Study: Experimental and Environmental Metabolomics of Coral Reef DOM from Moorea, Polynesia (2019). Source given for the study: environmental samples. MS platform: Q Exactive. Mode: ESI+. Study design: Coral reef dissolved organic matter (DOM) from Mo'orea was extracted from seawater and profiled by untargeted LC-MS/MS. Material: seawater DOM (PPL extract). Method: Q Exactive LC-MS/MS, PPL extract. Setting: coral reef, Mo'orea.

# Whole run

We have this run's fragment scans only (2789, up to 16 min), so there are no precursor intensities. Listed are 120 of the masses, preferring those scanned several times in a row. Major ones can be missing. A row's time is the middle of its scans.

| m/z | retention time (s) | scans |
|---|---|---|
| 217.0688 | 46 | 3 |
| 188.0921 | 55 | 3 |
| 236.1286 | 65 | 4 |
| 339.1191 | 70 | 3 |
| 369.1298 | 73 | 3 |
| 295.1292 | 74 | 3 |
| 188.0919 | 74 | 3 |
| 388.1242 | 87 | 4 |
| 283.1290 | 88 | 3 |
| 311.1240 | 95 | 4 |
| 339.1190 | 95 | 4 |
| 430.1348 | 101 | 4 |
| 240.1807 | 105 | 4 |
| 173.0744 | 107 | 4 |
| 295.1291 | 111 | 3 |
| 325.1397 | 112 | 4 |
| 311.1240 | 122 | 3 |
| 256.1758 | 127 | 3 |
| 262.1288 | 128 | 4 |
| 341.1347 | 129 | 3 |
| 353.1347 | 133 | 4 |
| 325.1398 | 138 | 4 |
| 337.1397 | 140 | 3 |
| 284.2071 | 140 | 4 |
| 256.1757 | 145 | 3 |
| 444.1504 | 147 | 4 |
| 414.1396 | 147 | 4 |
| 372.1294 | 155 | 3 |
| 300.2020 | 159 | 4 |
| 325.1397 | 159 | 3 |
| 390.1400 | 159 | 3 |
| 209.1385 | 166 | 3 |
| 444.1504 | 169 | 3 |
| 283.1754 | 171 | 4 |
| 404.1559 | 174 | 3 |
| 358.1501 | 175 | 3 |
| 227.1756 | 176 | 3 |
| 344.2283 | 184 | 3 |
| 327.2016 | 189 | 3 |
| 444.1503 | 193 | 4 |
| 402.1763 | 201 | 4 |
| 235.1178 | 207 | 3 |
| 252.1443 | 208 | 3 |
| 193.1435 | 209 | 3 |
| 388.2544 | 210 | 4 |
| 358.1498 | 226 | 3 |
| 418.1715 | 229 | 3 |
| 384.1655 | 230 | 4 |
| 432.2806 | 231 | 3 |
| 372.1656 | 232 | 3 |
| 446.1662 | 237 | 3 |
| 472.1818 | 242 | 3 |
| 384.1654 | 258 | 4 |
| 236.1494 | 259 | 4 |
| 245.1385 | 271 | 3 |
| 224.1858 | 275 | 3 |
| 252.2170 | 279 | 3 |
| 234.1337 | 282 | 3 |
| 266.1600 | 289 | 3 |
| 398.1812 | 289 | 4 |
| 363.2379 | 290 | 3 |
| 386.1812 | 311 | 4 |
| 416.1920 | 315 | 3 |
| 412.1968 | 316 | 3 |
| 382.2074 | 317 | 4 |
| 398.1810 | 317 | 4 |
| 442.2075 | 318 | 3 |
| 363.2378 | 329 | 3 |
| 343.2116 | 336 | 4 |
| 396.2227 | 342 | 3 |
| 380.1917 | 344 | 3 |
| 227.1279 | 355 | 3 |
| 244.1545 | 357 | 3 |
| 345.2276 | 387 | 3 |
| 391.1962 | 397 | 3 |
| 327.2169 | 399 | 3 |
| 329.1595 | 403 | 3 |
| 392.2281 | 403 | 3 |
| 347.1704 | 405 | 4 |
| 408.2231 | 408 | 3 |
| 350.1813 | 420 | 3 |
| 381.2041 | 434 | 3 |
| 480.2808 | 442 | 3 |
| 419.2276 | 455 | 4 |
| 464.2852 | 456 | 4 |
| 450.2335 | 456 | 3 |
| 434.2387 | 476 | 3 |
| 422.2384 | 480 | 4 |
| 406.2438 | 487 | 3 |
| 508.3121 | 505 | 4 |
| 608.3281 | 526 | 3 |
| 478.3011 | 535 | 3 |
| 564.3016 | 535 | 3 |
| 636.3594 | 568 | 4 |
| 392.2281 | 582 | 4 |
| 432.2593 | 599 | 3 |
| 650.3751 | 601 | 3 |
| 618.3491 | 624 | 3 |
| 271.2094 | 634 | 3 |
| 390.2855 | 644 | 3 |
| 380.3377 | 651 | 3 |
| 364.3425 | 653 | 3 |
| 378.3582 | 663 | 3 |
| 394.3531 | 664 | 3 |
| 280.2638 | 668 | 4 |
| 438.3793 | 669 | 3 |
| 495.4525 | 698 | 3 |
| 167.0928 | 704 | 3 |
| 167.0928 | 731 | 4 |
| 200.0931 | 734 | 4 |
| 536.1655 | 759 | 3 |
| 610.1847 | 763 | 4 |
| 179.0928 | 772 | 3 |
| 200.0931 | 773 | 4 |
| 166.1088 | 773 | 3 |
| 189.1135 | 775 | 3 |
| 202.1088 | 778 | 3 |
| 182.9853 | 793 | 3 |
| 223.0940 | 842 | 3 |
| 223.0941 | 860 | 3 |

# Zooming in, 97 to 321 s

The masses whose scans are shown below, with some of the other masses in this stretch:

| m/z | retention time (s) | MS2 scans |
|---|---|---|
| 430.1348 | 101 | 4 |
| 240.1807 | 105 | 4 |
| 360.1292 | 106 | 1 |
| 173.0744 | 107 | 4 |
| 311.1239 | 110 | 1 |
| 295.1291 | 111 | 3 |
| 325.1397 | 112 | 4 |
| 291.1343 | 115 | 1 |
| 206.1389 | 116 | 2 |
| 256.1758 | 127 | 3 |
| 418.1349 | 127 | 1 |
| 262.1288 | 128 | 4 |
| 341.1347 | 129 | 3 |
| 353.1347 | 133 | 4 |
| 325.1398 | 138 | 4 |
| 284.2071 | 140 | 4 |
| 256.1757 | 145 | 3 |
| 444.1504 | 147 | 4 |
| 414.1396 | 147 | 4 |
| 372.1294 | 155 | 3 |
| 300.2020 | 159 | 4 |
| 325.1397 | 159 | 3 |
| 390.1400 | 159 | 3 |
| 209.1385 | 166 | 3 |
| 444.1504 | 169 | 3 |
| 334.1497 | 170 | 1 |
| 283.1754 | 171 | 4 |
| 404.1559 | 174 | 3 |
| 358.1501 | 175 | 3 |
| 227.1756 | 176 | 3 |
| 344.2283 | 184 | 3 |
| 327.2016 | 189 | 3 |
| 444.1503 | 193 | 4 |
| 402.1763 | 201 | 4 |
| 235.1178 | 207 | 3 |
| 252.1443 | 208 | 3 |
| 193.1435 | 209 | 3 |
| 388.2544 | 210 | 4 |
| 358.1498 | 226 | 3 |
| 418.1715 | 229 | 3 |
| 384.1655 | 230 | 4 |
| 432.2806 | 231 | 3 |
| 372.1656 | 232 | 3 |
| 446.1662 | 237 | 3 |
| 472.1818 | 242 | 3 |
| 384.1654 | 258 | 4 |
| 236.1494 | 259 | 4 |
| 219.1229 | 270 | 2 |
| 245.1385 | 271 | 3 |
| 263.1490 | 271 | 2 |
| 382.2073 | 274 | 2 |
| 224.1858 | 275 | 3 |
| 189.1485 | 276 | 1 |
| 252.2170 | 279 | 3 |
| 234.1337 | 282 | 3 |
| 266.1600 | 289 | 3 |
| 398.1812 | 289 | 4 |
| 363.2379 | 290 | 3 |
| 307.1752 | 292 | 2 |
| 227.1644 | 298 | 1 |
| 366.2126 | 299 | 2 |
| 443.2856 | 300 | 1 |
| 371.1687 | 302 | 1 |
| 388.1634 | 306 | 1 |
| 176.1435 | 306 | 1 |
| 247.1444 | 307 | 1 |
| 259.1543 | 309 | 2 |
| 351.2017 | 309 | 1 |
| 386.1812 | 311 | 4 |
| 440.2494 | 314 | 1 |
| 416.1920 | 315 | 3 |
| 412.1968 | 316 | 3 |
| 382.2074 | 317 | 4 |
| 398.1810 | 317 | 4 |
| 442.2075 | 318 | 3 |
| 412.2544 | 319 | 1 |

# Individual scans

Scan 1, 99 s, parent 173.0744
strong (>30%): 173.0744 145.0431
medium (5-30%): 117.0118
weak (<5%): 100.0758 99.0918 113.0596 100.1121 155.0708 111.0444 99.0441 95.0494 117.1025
The ion is C7H13N2OS+.
Peaks: m/z 100.0758 C5H10NO+; m/z 117.0118 C3H5N2OS+; m/z 145.0431 C5H9N2OS+; m/z 173.0744 C7H13N2OS+ precursor

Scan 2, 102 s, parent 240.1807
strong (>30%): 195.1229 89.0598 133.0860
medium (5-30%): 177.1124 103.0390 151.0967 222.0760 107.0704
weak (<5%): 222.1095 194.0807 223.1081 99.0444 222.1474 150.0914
Likely formula C10H22O5 ([M+NH4]+, ion C10H26NO5+). Class: Organooxygen compounds.
Candidates for C10H22O5 [M+NH4]+, with the chance of each: 3,6,9,12-Tetraoxatetradecan-1-ol, CCOCCOCCOCCOCCO (0.43); other (0.57)
Peaks: m/z 89.0598 C4H9O2+; m/z 103.0390 C4H7O3+; m/z 107.0704 C4H11O3+; m/z 151.0967 C6H15O4+; m/z 177.1124 C8H17O4+; m/z 195.1229 C8H19O5+

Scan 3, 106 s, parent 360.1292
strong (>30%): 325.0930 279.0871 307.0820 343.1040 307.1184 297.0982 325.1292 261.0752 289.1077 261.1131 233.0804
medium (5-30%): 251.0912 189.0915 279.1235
Likely formula C15H18O9 ([M+NH4]+, ion C15H22NO9+).
Peaks: m/z 189.0915 C12H13O2+; m/z 233.0804 C13H13O4+; m/z 251.0912 C13H15O5+; m/z 261.0752 C14H13O5+; m/z 279.0871 C14H15O6+; m/z 307.0820 C15H15O7+; m/z 325.0930 C15H17O8+

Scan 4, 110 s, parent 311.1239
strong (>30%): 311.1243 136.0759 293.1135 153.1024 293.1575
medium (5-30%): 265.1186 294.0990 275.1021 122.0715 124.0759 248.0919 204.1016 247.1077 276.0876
Likely formula C14H18N2O6 ([M+H]+, ion C14H19N2O6+).
Peaks: m/z 124.0759 C7H10NO+; m/z 136.0759 C8H10NO+; m/z 153.1024 C8H13N2O+; m/z 204.1016 C12H14NO2+; m/z 247.1077 C13H15N2O3+; m/z 248.0919 C13H14NO4+; m/z 265.1186 C13H17N2O4+; m/z 275.1021 C14H15N2O4+; m/z 276.0876 C14H14NO5+; m/z 293.1135 C14H17N2O5+; m/z 311.1243 C14H19N2O6+ precursor

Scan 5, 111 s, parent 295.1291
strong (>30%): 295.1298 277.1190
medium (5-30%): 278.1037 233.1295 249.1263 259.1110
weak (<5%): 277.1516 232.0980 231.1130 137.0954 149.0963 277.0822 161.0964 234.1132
The ion is C14H19N2O5+.
Peaks: m/z 137.0954 C9H13O+; m/z 149.0963 C10H13O+; m/z 161.0964 C11H13O+; m/z 231.1130 C13H15N2O2+; m/z 232.0980 C13H14NO3+; m/z 233.1295 C13H17N2O2+; m/z 234.1132 C13H16NO3+; m/z 277.1190 C14H17N2O4+; m/z 295.1298 C14H19N2O5+ precursor

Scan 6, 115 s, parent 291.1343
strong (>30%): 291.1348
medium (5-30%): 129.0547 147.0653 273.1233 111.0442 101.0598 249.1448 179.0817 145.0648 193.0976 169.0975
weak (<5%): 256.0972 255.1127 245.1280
The ion is C15H19N2O4+.
Peaks: m/z 101.0598 C5H9O2+; m/z 111.0442 C6H7O2+; m/z 145.0648 C10H9O+; m/z 169.0975 C8H13N2O2+; m/z 179.0817 C9H11N2O2+; m/z 193.0976 C10H13N2O2+; m/z 245.1280 C14H17N2O2+; m/z 255.1127 C15H15N2O2+; m/z 256.0972 C15H14NO3+; m/z 273.1233 C15H17N2O3+; m/z 291.1348 C15H19N2O4+ precursor

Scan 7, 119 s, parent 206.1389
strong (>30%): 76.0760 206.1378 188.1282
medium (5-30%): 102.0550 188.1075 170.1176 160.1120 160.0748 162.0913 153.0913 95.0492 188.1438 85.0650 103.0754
C9H19NO4, [M+H]+: Dexpanthenol or an isomer (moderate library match). OCCCNC(=O)C(O)C(C)(C)CO. (Lipids and lipid-like molecules > Fatty Acyls).
Peaks: m/z 76.0760 C3H10NO+; m/z 85.0650 C5H9O+; m/z 95.0492 C6H7O+; m/z 102.0550 C4H8NO2+; m/z 103.0754 C5H11O2+; m/z 170.1176 C9H16NO2+; m/z 188.1282 C9H18NO3+; m/z 206.1378 C9H20NO4+ precursor

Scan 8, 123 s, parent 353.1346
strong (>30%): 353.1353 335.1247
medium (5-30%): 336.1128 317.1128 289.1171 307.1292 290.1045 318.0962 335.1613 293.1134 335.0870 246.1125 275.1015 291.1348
The ion is C16H21N2O7+.
Peaks: m/z 246.1125 C14H16NO3+; m/z 291.1348 C15H19N2O4+; m/z 293.1134 C14H17N2O5+; m/z 307.1292 C15H19N2O5+; m/z 317.1128 C16H17N2O5+; m/z 335.1247 C16H19N2O6+; m/z 353.1353 C16H21N2O7+ precursor

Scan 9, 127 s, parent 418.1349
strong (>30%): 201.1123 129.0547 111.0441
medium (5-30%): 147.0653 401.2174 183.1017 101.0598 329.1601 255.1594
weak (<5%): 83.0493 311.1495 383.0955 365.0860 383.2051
Tentative composition C17H24NO11+.
Peaks: m/z 83.0493 C5H7O+; m/z 101.0598 C5H9O2+; m/z 111.0441 C6H7O2+; m/z 183.1017 C10H15O3+; m/z 201.1123 C10H17O4+; m/z 255.1594 C14H23O4+

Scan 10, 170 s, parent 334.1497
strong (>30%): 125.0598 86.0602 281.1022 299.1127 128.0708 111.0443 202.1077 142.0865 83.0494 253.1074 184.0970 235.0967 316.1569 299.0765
The ion is C14H24NO8+.
Peaks: m/z 83.0494 C5H7O+; m/z 111.0443 C6H7O2+; m/z 125.0598 C7H9O2+; m/z 184.0970 C9H14NO3+; m/z 202.1077 C9H16NO4+; m/z 235.0967 C13H15O4+; m/z 253.1074 C13H17O5+; m/z 281.1022 C14H17O6+; m/z 299.1127 C14H19O7+

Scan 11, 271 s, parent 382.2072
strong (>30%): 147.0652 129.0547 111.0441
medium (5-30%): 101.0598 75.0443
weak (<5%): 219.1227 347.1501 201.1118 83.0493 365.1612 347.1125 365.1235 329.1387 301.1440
Likely formula C16H28O9 ([M+NH4]+, ion C16H32NO9+).
Peaks: m/z 75.0443 C3H7O2+; m/z 83.0493 C5H7O+; m/z 101.0598 C5H9O2+; m/z 111.0441 C6H7O2+; m/z 201.1118 C10H17O4+; m/z 219.1227 C10H19O5+

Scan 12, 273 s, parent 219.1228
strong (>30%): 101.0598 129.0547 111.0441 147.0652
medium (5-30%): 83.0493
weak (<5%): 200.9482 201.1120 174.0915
Likely formula C10H18O5 ([M+H]+, ion C10H19O5+).
Peaks: m/z 83.0493 C5H7O+; m/z 101.0598 C5H9O2+; m/z 111.0441 C6H7O2+

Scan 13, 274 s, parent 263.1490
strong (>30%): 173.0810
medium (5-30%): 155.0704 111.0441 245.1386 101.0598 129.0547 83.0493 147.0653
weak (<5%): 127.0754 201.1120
Likely formula C12H22O6 ([M+H]+, ion C12H23O6+). Class: Fatty Acyls.
Peaks: m/z 83.0493 C5H7O+; m/z 101.0598 C5H9O2+; m/z 111.0441 C6H7O2+; m/z 173.0810 C8H13O4+; m/z 245.1386 C12H21O5+

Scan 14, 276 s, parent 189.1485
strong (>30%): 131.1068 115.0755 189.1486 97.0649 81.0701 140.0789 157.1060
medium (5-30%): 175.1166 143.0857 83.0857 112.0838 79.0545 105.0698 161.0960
The ion is C10H21O3+.
Peaks: m/z 79.0545 C6H7+; m/z 81.0701 C6H9+; m/z 83.0857 C6H11+; m/z 97.0649 C6H9O+; m/z 105.0698 C8H9+; m/z 115.0755 C6H11O2+; m/z 131.1068 C7H15O2+; m/z 189.1486 C10H21O3+ precursor

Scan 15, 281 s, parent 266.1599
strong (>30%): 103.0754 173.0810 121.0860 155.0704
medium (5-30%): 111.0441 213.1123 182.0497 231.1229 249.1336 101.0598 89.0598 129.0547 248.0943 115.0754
Likely formula C11H20O6 ([M+NH4]+, ion C11H24NO6+). Class: Hydroxy acids and derivatives.
Candidates for C11H20O6 [M+NH4]+, with the chance of each: 6-[2-(2-methoxyethoxy)ethoxy]-6-oxohexanoic acid, COCCOCCOC(=O)CCCCC(=O)O (0.50); other (0.50)
Peaks: m/z 89.0598 C4H9O2+; m/z 101.0598 C5H9O2+; m/z 103.0754 C5H11O2+; m/z 111.0441 C6H7O2+; m/z 115.0754 C6H11O2+; m/z 121.0860 C5H13O3+; m/z 155.0704 C8H11O3+; m/z 173.0810 C8H13O4+; m/z 213.1123 C11H17O4+; m/z 231.1229 C11H19O5+; m/z 249.1336 C11H21O6+

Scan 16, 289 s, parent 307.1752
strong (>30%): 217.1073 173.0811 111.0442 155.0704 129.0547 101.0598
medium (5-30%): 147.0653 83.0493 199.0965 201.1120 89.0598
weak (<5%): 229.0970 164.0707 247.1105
Likely formula C14H26O7 ([M+H]+, ion C14H27O7+). Class: Fatty Acyls.
Peaks: m/z 83.0493 C5H7O+; m/z 89.0598 C4H9O2+; m/z 101.0598 C5H9O2+; m/z 111.0442 C6H7O2+; m/z 155.0704 C8H11O3+; m/z 173.0811 C8H13O4+; m/z 201.1120 C10H17O4+; m/z 217.1073 C10H17O5+

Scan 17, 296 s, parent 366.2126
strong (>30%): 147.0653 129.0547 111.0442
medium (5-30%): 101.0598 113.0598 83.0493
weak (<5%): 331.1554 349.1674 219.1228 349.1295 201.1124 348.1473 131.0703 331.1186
Likely formula C16H28O8 ([M+NH4]+, ion C16H32NO8+).
Peaks: m/z 83.0493 C5H7O+; m/z 101.0598 C5H9O2+; m/z 111.0442 C6H7O2+; m/z 113.0598 C6H9O2+; m/z 219.1228 C10H19O5+

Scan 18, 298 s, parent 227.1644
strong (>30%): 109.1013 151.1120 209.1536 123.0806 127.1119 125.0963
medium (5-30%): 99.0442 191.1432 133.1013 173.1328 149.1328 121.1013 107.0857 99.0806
Level 3: related to the [M+H]+ ion of 7-methylidene-10-oxo-4-propan-2-ylundec-5-enoic acid, C=C(C=CC(CCC(=O)O)C(C)C)CCC(C)=O, with -C2H2 (-26.0157 Da). Formula C13H22O3, [M+H]+. The formula is firmer than the structure.
Peaks: m/z 99.0442 C5H7O2+; m/z 107.0857 C8H11+; m/z 109.1013 C8H13+; m/z 121.1013 C9H13+; m/z 123.0806 C8H11O+; m/z 127.1119 C8H15O+; m/z 133.1013 C10H13+; m/z 149.1328 C11H17+; m/z 151.1120 C10H15O+; m/z 173.1328 C13H17+; m/z 191.1432 C13H19O+; m/z 209.1536 C13H21O2+

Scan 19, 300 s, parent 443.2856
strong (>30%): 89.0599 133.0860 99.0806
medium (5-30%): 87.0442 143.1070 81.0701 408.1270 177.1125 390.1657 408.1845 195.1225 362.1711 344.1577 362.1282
Likely formula C20H42O10 ([M+H]+, ion C20H43O10+). Class: Organooxygen compounds.
Candidates for C20H42O10 [M+H]+, with the chance of each: CCC(CO)(COCCOCCOCCO)COCCOCCOCCOCCO (in silico) (0.08); CCC(COCCOCCO)(COCCOCCO)COCCOCCOCCO (0.07); CCC(O)COCCOCCOCCOCCOCCOCCOCCOCCO (0.04); OCCOCCOCCOCCOCCCCC(O)COCCOCCOCCO (in silico) (0.03); other (0.78)
Peaks: m/z 81.0701 C6H9+; m/z 87.0442 C4H7O2+; m/z 89.0599 C4H9O2+; m/z 99.0806 C6H11O+; m/z 133.0860 C6H13O3+; m/z 143.1070 C8H15O2+; m/z 177.1125 C8H17O4+; m/z 195.1225 C8H19O5+

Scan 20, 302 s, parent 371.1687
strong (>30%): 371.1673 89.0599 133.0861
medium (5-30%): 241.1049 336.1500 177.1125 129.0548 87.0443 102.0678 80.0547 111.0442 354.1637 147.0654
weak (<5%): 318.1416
Appears at about the same time as scan 17, and the two masses fit one molecule, C16H28O8, as [M+NH4]+ there and [M+Na]+ here. So this ion is probably C16H28NaO8+.
Peaks: m/z 87.0443 C4H7O2+; m/z 89.0599 C4H9O2+; m/z 111.0442 C6H7O2+; m/z 133.0861 C6H13O3+; m/z 177.1125 C8H17O4+; m/z 241.1049 C10H18NaO5+; m/z 371.1673 C16H28NaO8+ precursor

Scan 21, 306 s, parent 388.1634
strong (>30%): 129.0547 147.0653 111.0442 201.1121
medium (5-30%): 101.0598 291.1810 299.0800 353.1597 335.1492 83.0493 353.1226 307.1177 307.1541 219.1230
Fragments with one fitting formula: 111.0442 C6H7O2+, 101.0598 C5H9O2+, 83.0493 C5H7O+.

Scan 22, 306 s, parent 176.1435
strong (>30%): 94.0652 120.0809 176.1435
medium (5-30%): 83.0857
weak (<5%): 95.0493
The ion is C12H18N+.
Peaks: m/z 83.0857 C6H11+; m/z 94.0652 C6H8N+; m/z 120.0809 C8H10N+; m/z 176.1435 C12H18N+ precursor

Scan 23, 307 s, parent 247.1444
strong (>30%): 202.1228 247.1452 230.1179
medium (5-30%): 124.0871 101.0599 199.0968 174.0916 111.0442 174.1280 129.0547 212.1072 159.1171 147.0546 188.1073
The ion is C14H19N2O2+.
Peaks: m/z 101.0599 C5H9O2+; m/z 111.0442 C6H7O2+; m/z 147.0546 C8H7N2O+; m/z 159.1171 C12H15+; m/z 174.0916 C11H12NO+; m/z 174.1280 C12H16N+; m/z 188.1073 C12H14NO+; m/z 202.1228 C13H16NO+; m/z 212.1072 C14H14NO+; m/z 230.1179 C14H16NO2+; m/z 247.1452 C14H19N2O2+ precursor

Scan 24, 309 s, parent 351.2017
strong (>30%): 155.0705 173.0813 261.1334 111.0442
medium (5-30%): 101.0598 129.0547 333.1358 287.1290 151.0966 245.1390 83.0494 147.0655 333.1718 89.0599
Tentative composition C16H31O8+.
Peaks: m/z 83.0494 C5H7O+; m/z 89.0599 C4H9O2+; m/z 101.0598 C5H9O2+; m/z 111.0442 C6H7O2+; m/z 151.0966 C6H15O4+; m/z 155.0705 C8H11O3+; m/z 173.0813 C8H13O4+; m/z 245.1390 C12H21O5+; m/z 261.1334 C12H21O6+

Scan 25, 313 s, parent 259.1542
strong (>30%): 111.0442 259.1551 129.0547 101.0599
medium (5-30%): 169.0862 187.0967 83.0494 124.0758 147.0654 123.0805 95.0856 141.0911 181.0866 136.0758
Tentative composition C13H23O5+.
Peaks: m/z 83.0494 C5H7O+; m/z 95.0856 C7H11+; m/z 101.0599 C5H9O2+; m/z 111.0442 C6H7O2+; m/z 123.0805 C8H11O+; m/z 141.0911 C8H13O2+; m/z 169.0862 C9H13O3+; m/z 181.0866 C10H13O3+; m/z 187.0967 C9H15O4+; m/z 259.1551 C13H23O5+ precursor

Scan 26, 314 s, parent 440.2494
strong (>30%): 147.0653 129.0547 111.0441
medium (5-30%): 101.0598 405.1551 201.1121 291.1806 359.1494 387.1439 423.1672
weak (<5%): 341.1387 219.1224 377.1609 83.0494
Tentative composition C19H38NO10+.
Peaks: m/z 83.0494 C5H7O+; m/z 101.0598 C5H9O2+; m/z 111.0441 C6H7O2+; m/z 201.1121 C10H17O4+; m/z 219.1224 C10H19O5+; m/z 291.1806 C14H27O6+

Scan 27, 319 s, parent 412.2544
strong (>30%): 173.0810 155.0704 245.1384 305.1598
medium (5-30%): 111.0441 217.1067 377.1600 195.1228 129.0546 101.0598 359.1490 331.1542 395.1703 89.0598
Likely formula C18H34O9 ([M+NH4]+, ion C18H38NO9+).
Peaks: m/z 89.0598 C4H9O2+; m/z 101.0598 C5H9O2+; m/z 111.0441 C6H7O2+; m/z 155.0704 C8H11O3+; m/z 173.0810 C8H13O4+; m/z 195.1228 C8H19O5+; m/z 217.1067 C10H17O5+

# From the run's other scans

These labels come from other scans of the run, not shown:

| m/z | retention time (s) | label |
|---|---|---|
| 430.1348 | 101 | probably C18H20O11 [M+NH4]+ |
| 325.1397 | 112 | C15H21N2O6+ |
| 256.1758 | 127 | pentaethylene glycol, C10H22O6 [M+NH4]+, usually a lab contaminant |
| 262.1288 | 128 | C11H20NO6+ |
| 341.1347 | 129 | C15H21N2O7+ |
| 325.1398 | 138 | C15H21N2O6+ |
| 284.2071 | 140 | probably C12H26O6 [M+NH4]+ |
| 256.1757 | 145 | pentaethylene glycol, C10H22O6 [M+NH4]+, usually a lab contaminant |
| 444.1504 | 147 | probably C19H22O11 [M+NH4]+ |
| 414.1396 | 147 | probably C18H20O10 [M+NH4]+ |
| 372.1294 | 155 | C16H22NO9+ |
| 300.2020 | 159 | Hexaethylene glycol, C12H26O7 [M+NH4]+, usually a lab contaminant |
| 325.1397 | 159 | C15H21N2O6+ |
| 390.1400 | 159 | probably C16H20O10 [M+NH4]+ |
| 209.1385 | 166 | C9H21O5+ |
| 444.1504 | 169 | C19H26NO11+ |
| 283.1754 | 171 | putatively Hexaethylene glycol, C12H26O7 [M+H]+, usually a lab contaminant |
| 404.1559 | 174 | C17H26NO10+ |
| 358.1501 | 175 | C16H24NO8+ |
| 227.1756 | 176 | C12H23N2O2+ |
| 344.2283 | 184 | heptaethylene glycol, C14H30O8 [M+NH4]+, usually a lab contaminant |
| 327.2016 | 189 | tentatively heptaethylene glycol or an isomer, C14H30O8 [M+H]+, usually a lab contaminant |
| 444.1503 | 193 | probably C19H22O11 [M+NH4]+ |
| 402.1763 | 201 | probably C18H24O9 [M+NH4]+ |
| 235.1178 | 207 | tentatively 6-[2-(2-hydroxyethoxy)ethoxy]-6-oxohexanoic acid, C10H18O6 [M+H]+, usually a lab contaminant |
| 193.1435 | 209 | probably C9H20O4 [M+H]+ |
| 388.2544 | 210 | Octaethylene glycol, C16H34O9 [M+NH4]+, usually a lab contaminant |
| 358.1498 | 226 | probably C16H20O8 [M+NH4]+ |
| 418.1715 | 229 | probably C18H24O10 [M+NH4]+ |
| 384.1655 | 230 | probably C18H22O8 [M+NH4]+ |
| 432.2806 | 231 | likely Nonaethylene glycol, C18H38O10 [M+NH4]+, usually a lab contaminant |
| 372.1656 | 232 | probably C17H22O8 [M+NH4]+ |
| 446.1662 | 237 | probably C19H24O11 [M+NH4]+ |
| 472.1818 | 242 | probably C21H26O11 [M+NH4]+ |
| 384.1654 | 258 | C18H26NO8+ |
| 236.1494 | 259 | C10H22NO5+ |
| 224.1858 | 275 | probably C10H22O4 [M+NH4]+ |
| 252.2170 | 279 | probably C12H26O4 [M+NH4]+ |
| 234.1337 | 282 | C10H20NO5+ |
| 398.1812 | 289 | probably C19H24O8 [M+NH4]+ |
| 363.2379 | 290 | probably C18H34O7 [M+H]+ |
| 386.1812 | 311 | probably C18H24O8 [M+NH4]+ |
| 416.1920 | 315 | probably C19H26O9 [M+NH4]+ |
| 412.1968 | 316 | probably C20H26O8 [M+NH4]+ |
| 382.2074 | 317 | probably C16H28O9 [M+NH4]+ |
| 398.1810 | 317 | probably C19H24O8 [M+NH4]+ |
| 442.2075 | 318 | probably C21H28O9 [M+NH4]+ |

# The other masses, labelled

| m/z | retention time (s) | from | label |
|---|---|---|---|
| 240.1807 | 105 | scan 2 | probably C10H22O5 [M+NH4]+ |
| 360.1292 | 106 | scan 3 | probably C15H18O9 [M+NH4]+ |
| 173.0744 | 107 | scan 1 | C7H13N2OS+ |
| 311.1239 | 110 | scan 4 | probably C14H18N2O6 [M+H]+ |
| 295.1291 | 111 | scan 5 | C14H19N2O5+ |
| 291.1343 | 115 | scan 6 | C15H19N2O4+ |
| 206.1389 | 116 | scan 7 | tentatively Dexpanthenol or an isomer, C9H19NO4 [M+H]+ |
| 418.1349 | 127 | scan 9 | tentatively C17H24NO11+ |
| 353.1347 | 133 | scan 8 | C16H21N2O7+ |
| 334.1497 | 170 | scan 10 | C14H24NO8+ |
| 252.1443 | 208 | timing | probably [M+NH4]+ of the molecule that gives 235.1178 (C10H18O6), usually a lab contaminant |
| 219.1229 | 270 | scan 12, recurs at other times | probably C10H18O5 [M+H]+ (perhaps background, or a peak's tail) |
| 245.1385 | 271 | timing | probably [M+H-H2O]+ of the molecule that gives 263.1490 (C12H22O6) |
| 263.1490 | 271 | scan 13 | probably C12H22O6 [M+H]+ |
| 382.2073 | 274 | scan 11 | probably C16H28O9 [M+NH4]+ |
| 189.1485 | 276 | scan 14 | C10H21O3+ |
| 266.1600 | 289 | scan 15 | probably C11H20O6 [M+NH4]+ |
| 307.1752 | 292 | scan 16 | probably C14H26O7 [M+H]+ |
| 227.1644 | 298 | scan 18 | probably C13H22O3 [M+H]+ |
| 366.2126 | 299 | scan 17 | probably C16H28O8 [M+NH4]+ |
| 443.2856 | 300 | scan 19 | probably C20H42O10 [M+H]+, in a PEG-type series, so probably a contaminant |
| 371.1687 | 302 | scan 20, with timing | probably [M+Na]+ of the molecule that gives 366.2126 (C16H28O8) |
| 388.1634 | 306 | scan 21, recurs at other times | unknown (perhaps background, or a peak's tail) |
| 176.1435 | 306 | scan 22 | C12H18N+ |
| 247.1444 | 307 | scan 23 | C14H19N2O2+ |
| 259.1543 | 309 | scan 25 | tentatively C13H23O5+ |
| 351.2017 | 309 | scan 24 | tentatively C16H31O8+ |
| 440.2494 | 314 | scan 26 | tentatively C19H38NO10+ |
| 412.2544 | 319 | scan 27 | probably C18H34O9 [M+NH4]+ |

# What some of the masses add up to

- At 207 s, 2 masses probably come from one molecule, tentatively 6-[2-(2-hydroxyethoxy)ethoxy]-6-oxohexanoic acid (C10H18O6), usually a lab contaminant: 235.1178 [M+H]+ and 252.1443 [M+NH4]+.
- At 271 s, 2 masses probably come from one molecule, C12H22O6: 263.1490 [M+H]+ and 245.1385 [M+H-H2O]+.
- At 299 s, 2 masses probably come from one molecule, C16H28O8: 366.2126 [M+NH4]+ and 371.1687 [M+Na]+.